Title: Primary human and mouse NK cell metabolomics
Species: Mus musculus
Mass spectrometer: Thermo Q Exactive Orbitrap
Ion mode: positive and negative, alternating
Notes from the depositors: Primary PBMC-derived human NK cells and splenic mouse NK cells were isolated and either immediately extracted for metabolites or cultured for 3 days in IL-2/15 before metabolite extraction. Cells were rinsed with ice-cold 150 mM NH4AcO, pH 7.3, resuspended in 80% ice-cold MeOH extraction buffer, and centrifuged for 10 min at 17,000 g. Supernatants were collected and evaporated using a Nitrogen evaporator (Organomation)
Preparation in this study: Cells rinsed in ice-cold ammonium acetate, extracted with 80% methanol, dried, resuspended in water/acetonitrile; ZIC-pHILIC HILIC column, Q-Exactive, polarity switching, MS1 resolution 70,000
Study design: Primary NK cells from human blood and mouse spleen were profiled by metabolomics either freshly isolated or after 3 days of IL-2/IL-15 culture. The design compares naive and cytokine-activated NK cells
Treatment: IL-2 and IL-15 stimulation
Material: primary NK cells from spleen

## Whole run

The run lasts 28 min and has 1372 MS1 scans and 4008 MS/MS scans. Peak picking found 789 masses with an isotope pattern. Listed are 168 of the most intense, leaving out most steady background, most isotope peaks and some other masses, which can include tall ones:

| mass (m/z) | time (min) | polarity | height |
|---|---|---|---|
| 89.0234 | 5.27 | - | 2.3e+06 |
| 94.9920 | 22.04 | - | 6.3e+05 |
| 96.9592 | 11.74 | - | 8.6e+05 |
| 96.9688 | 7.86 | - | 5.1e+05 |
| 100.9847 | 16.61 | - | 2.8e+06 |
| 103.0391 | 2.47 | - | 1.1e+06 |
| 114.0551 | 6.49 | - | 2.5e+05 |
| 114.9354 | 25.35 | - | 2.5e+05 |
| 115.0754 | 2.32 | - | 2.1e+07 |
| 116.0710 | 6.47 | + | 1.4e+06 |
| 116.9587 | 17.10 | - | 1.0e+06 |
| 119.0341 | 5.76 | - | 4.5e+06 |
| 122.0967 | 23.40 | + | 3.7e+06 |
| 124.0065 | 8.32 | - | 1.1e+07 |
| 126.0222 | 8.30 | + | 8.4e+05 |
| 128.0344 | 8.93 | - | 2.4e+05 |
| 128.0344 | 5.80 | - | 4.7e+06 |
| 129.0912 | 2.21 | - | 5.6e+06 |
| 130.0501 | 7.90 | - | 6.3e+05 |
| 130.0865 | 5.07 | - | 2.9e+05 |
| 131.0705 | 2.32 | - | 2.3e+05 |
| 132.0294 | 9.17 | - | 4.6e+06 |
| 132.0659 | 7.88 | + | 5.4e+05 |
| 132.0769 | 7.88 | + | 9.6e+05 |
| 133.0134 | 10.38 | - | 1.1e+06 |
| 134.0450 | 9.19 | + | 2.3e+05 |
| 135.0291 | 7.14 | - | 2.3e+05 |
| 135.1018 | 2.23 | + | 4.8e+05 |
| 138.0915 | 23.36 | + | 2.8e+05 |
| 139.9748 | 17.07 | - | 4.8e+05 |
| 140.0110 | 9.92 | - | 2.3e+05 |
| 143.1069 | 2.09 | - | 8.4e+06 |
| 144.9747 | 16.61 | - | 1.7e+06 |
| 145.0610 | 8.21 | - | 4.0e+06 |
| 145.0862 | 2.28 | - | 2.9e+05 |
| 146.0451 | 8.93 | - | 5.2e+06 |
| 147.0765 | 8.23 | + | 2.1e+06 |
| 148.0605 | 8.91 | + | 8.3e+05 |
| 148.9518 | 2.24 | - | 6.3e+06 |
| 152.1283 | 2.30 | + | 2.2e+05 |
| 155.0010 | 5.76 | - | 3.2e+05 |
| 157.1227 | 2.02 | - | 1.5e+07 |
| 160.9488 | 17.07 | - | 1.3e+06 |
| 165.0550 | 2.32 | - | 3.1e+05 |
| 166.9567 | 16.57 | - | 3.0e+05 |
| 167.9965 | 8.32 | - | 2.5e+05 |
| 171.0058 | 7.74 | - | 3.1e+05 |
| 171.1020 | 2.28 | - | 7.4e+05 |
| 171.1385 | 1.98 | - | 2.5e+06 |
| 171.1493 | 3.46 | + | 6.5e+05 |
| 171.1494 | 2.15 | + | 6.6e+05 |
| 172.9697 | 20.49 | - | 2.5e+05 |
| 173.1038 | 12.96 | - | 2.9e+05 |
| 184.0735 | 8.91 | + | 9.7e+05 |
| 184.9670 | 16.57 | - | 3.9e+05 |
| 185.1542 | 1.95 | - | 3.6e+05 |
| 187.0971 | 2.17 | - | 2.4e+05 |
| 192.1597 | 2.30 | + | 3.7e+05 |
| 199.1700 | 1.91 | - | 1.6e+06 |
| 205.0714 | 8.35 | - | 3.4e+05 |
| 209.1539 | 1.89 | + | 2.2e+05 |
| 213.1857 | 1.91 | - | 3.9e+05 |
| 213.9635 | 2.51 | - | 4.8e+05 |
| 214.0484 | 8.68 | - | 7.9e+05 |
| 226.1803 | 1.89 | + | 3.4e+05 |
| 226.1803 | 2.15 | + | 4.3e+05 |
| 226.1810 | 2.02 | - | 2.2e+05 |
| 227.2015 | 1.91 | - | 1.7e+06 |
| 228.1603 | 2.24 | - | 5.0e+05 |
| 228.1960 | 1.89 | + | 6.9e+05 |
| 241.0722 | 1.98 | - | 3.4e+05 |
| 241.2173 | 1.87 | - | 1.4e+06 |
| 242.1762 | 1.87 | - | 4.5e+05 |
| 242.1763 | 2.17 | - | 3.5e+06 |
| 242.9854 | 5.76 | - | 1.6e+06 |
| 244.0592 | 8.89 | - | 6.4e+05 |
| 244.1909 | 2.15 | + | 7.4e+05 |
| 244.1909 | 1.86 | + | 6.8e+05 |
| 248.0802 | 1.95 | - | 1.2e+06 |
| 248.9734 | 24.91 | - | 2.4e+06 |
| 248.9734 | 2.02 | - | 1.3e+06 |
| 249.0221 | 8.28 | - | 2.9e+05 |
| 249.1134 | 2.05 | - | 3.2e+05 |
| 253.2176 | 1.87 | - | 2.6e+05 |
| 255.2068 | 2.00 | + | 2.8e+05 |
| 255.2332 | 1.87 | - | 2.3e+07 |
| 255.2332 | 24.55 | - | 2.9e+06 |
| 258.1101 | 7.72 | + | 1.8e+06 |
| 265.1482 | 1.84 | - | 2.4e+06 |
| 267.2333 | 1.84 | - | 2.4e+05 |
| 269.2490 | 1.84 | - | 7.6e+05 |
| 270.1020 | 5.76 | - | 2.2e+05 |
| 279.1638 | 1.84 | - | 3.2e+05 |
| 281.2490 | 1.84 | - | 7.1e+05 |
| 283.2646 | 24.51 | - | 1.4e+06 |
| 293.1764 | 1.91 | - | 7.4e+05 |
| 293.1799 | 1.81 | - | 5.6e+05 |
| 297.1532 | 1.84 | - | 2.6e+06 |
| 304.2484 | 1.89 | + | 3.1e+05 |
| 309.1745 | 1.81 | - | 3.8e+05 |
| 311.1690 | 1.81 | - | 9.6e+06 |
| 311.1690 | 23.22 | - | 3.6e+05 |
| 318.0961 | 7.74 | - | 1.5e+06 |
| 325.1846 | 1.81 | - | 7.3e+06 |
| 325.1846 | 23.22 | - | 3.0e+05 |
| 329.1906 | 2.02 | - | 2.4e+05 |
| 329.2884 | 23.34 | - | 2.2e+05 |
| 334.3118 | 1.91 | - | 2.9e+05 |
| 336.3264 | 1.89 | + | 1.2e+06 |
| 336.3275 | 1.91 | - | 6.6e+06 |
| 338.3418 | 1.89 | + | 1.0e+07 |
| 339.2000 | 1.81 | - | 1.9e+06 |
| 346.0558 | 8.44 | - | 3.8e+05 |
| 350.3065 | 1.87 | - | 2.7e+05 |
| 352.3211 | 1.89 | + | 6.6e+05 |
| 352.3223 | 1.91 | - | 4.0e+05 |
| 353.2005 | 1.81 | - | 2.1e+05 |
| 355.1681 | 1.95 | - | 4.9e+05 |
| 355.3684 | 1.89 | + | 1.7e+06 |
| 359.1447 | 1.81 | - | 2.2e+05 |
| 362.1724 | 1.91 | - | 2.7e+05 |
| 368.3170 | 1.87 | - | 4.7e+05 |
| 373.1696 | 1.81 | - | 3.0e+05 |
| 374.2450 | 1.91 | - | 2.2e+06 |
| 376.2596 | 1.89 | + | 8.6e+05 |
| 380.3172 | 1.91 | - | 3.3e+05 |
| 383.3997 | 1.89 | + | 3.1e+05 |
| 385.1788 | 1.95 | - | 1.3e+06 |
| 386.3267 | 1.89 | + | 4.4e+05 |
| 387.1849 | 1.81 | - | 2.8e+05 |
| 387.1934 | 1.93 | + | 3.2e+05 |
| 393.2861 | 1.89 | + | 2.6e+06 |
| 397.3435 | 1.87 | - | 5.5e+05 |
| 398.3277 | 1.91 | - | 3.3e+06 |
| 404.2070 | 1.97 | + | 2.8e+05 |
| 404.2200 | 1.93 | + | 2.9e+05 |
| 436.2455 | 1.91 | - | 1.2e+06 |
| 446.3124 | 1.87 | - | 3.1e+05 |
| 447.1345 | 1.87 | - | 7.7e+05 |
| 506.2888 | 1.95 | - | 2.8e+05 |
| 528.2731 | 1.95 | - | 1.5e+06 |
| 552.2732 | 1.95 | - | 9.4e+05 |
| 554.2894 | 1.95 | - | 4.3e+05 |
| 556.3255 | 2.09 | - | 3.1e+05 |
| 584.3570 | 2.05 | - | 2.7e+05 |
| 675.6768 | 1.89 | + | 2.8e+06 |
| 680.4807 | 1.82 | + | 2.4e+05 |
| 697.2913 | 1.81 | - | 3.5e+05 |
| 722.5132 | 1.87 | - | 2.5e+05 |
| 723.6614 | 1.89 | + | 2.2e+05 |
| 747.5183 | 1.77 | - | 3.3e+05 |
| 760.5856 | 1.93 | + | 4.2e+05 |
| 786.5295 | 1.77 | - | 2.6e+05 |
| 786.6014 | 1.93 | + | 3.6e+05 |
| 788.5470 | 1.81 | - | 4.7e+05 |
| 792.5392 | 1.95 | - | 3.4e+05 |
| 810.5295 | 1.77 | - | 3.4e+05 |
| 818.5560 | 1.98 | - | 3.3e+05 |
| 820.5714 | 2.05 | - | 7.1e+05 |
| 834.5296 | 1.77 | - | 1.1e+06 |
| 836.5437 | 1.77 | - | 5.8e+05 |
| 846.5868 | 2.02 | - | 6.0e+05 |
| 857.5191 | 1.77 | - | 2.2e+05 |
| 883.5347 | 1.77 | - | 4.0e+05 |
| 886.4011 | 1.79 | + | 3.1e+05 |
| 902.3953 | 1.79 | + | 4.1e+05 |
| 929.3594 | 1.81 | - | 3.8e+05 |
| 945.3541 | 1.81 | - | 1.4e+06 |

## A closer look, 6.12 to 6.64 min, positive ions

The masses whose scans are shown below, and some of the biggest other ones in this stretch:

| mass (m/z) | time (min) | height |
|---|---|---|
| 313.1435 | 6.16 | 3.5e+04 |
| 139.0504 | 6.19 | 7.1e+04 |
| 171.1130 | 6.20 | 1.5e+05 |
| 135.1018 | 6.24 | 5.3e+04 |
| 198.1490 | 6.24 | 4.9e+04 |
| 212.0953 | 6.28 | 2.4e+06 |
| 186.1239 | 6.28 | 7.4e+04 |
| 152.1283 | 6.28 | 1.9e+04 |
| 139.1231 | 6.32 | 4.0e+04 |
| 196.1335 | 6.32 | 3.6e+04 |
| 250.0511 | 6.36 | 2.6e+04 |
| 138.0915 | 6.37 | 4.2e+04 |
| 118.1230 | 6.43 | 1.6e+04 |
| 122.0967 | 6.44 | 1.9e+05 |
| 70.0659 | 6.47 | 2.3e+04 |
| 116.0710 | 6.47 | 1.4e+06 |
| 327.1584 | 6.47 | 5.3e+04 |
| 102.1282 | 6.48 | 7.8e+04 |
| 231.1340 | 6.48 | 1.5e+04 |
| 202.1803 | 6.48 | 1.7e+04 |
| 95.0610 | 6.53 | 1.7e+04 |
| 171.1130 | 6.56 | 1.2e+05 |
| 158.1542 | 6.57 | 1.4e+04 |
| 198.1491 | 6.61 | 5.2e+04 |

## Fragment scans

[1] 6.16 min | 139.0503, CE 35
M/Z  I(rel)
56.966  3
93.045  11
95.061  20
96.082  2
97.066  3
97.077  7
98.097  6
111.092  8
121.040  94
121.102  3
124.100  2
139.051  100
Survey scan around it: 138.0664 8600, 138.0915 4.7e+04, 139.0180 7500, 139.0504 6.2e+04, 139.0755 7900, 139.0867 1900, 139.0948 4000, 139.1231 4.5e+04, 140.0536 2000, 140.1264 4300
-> Composition C6H7N2O2+; not identified further. Another ion of the same compound would help confirm this. (p = 0.94)

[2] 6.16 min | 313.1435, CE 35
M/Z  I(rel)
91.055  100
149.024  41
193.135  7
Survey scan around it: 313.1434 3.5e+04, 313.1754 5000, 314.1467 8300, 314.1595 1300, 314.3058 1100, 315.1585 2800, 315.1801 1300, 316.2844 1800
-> Assigned ions: 149.024 C8H5O3+, 91.055 C7H7+. Likely Benzyl butyl phthalate, CCCCOC(=O)c1ccccc1C(=O)OCc1ccccc1 or a close isomer (C19H20O4, [M+H]+). (p = 0.86) Likely class: Benzene and substituted derivatives.

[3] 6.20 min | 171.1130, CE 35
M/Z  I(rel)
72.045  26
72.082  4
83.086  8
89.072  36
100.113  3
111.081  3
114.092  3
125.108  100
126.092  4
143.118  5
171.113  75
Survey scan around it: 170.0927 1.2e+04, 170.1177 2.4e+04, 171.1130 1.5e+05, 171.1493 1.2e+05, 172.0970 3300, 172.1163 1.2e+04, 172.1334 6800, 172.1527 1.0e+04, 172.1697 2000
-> Composition C8H15N2O2+; not identified further. (p = 1.00)

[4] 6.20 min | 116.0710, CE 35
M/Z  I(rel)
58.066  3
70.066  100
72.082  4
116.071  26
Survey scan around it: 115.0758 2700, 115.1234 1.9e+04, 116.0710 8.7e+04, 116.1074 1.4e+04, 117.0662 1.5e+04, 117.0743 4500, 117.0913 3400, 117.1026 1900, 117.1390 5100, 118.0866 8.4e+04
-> Proline, O=C(O)C1CCCN1; C5H9NO2, [M+H]+. No standard was run. (p = 0.96). Likely class: Carboxylic acids and derivatives.
Ranked candidates for C5H9NO2 [M+H]+:
Proline, O=C(O)C1CCCN1 0.96
other 0.04

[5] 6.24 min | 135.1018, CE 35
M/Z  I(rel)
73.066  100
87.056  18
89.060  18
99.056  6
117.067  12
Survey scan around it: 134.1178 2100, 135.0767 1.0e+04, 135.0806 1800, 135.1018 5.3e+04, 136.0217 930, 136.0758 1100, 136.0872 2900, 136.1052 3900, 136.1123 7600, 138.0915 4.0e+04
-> Losses from the precursor: C2H6O to 89.060. Assigned ions: 89.060 C4H9O2+, 73.066 C4H9O+. Tentatively 2-(2-Ethoxyethoxy)ethanol, CCOCCOCCO or a related isomer (C6H14O3, [M+H]+). (p = 0.52).
Ranked candidates for C6H14O3 [M+H]+:
2-(2-Ethoxyethoxy)ethanol, CCOCCOCCO 0.47
other 0.53

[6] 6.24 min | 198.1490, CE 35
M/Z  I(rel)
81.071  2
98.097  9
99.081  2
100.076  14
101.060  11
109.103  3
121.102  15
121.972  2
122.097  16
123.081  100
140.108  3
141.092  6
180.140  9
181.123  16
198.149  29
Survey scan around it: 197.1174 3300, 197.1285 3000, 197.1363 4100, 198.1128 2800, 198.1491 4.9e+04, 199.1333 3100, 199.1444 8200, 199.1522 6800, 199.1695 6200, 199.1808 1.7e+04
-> Fragment formulas: 181.123 C11H17O2+, 123.081 C8H11O+, 122.097 C8H12N+. Composition C11H20NO2+; not identified further. (p = 1.00)

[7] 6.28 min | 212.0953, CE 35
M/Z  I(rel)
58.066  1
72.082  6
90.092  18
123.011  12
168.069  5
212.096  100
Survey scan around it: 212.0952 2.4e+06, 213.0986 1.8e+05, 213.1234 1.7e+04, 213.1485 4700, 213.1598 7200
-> Composition C7H18NO4S+; not identified further. (p = 1.00)

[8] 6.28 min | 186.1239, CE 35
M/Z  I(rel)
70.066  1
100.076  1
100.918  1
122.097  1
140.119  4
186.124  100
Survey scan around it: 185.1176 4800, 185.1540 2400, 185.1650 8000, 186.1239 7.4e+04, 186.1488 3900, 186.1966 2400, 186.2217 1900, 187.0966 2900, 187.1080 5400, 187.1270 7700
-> Losses from the precursor: CH2O2 to 140.119. Tentative composition C8H16N3O2+. (p = 0.62)

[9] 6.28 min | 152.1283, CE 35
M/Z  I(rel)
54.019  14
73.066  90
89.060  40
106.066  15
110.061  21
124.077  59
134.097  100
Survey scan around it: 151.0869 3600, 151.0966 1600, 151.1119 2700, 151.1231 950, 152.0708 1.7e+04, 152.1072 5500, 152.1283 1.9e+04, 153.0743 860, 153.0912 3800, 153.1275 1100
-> Composition C6H18NO3+; not identified further. The spectrum may be mixed.

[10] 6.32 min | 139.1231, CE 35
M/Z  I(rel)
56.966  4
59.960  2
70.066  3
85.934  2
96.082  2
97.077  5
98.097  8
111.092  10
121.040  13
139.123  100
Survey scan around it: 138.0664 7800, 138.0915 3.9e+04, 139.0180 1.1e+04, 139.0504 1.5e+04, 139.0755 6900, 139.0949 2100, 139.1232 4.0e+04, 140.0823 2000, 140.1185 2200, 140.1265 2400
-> Losses from the precursor: C2H4 to 111.092, C3H6 to 97.077. Tentative composition C8H15N2+. (p = 0.82) The spectrum may be mixed.

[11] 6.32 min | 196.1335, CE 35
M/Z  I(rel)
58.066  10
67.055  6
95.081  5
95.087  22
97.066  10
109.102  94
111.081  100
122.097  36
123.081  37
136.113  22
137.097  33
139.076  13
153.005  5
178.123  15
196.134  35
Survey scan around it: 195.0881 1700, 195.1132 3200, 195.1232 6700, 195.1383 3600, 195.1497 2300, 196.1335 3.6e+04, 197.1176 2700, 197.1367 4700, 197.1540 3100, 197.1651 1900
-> Composition C11H18NO2+; not identified further. (p = 0.98)

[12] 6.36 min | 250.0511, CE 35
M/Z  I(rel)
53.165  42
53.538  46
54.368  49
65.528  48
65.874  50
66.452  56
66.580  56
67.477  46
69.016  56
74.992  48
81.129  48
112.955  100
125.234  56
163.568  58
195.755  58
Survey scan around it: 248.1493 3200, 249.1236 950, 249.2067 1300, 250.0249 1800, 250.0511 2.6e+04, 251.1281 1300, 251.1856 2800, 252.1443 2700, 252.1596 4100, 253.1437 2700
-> Tentative composition C7H17KNO4S+. Another ion of the same compound would help confirm this. Some main peaks are unassigned, so the spectrum may be mixed.

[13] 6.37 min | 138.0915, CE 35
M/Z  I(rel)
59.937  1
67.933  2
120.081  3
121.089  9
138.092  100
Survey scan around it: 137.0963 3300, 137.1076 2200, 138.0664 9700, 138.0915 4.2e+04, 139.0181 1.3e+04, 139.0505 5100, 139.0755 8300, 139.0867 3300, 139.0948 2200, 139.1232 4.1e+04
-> Losses from the precursor: H2O to 120.081. Likely formula C8H11NO ([M+H]+, ion C8H12NO+). (p = 0.89).
Ranked candidates for C8H11NO [M+H]+:
N-methyl-N-(2-methylphenyl)hydroxylamine, Cc1ccccc1N(C)O 0.14
N-(2,6-dimethylphenyl)hydroxylamine, Cc1cccc(C)c1NO 0.06
other 0.80

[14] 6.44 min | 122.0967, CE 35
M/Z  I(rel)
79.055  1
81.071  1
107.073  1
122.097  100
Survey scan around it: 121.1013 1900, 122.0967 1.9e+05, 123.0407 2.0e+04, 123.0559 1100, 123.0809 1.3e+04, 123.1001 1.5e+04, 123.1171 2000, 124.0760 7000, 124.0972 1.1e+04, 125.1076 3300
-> Assigned product ions: 81.071 C6H9+, 79.055 C6H7+. Composition C8H12N+; not identified further. (p = 1.00)

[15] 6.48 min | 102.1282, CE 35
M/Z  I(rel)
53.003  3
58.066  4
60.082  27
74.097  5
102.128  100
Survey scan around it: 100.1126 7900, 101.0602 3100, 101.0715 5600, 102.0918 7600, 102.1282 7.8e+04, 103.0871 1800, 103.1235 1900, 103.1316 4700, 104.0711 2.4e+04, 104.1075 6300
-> Assigned ions: 74.097 C4H12N+, 60.082 C3H10N+. Composition C6H16N+; not identified further. (p = 1.00)

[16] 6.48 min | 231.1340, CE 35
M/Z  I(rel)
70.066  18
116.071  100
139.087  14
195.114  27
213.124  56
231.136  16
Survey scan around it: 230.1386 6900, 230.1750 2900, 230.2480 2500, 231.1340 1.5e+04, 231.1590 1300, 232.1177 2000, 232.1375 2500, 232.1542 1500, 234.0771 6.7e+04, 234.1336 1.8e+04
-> Tentative composition C10H19N2O4+. (p = 0.58) Likely class: Carboxylic acids and derivatives.

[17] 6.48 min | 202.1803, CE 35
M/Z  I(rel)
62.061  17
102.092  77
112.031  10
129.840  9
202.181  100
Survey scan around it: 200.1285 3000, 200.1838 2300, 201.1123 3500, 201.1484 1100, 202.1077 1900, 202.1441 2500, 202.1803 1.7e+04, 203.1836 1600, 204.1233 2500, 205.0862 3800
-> Likely 4-Hydroxy-1-(2-hydroxyethyl)-2,2,6,6-tetramethylpiperidine, CC1(C)CC(O)CC(C)(C)N1CCO (C11H23NO2, [M+H]+). (p = 0.81).
Ranked candidates for C11H23NO2 [M+H]+:
4-Hydroxy-1-(2-hydroxyethyl)-2,2,6,6-tetramethylpiperidine, CC1(C)CC(O)CC(C)(C)N1CCO 0.81
other 0.19

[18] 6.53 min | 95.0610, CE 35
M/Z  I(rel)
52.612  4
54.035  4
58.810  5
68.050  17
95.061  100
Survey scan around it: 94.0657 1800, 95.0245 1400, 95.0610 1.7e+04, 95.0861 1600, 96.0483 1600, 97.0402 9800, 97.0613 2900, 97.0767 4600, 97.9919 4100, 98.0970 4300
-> Losses from the precursor: HCN to 68.050. Fragments: 68.050 C4H6N+, 54.035 C3H4N+. Likely formula C5H6N2 ([M+H]+, ion C5H7N2+). (p = 0.86).
Ranked candidates:
2-methylpyrazine, Cc1cnccn1 as [M+H]+ 0.28
(1-methylimidazol-4-yl)methanol, Cn1cnc(CO)c1 as [M+H-H2O]+ 0.06
other 0.66

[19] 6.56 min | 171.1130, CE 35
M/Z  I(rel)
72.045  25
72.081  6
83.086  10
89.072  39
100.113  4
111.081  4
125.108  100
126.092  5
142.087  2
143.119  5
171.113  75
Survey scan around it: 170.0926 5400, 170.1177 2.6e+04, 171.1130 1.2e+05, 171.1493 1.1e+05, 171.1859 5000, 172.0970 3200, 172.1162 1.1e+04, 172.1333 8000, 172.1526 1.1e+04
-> Losses from the precursor: CH2O2 to 125.108. Assigned product ions: 125.108 C7H13N2+, 89.072 C3H9N2O+, 72.045 C3H6NO+. Likely formula C8H14N2O2 ([M+H]+, ion C8H15N2O2+). (p = 0.83) Likely class: Carboxylic acids and derivatives. The spectrum may be mixed.

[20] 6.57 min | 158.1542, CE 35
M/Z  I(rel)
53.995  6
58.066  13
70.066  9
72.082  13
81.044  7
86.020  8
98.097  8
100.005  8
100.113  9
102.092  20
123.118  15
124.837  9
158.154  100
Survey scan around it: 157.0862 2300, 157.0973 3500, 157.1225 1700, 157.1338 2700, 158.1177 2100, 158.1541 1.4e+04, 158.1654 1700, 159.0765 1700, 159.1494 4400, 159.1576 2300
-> Losses from the precursor: H2O + NH3 to 123.118, C4H8 to 102.092. Tentative composition C9H20NO+. (p = 0.90)

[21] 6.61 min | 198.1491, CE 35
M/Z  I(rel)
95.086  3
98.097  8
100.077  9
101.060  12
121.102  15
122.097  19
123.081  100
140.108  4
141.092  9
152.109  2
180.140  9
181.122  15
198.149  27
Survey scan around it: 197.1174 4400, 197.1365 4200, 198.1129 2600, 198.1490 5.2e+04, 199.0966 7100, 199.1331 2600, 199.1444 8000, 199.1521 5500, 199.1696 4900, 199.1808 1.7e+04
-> Composition C11H20NO2+; not identified further. (p = 1.00)

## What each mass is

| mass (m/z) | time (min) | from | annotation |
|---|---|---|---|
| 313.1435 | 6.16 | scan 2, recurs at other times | likely Benzyl butyl phthalate or an isomer, C19H20O4 [M+H]+, usually a lab contaminant (perhaps background, or a peak's tail) |
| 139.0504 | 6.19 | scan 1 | probably C6H7N2O2+ |
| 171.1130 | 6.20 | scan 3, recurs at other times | C8H15N2O2+ (perhaps background, or a peak's tail) |
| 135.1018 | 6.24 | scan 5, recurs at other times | tentatively 2-(2-Ethoxyethoxy)ethanol or an isomer, C6H14O3 [M+H]+, usually a lab contaminant (perhaps background, or a peak's tail) |
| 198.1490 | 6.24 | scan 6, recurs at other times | C11H20NO2+ (perhaps background, or a peak's tail) |
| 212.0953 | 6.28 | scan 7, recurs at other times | C7H18NO4S+ (perhaps background, or a peak's tail) |
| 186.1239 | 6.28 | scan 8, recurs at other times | tentatively C8H16N3O2+ (perhaps background, or a peak's tail) |
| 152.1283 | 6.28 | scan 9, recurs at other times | probably C6H18NO3+ (the spectrum may be mixed) (perhaps background, or a peak's tail) |
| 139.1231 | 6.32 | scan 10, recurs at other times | tentatively C8H15N2+ (the spectrum may be mixed) (perhaps background, or a peak's tail) |
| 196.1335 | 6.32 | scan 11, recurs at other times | C11H18NO2+ (perhaps background, or a peak's tail) |
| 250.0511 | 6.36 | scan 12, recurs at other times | tentatively C7H17KNO4S+ (the spectrum may be mixed) (perhaps background, or a peak's tail) |
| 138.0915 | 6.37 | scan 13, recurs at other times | probably C8H11NO [M+H]+ (perhaps background, or a peak's tail) |
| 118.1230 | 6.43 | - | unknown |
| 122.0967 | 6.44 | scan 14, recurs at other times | C8H12N+ (perhaps background, or a peak's tail) |
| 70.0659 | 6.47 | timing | probably an in-source fragment of the molecule that gives 116.0710 (Proline) |
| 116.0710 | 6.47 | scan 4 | Proline, C5H9NO2 [M+H]+ |
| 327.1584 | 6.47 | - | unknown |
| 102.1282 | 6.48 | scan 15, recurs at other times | C6H16N+ (perhaps background, or a peak's tail) |
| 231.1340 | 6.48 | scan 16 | tentatively C10H19N2O4+ |
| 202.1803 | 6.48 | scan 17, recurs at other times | likely 4-Hydroxy-1-(2-hydroxyethyl)-2,2,6,6-tetramethylpiperidine, C11H23NO2 [M+H]+, usually a lab contaminant (perhaps background, or a peak's tail) |
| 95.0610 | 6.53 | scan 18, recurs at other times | probably C5H6N2 [M+H]+ (perhaps background, or a peak's tail) |
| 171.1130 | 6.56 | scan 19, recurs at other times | probably C8H14N2O2 [M+H]+ (the spectrum may be mixed) (perhaps background, or a peak's tail) |
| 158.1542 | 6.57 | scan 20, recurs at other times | tentatively C9H20NO+ (perhaps background, or a peak's tail) |
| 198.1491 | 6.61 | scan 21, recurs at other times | C11H20NO2+ (perhaps background, or a peak's tail) |

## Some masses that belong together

- At 6.47 min, 2 masses probably come from one molecule, Proline (C5H9NO2): 116.0710 [M+H]+ and 70.0659 fragment.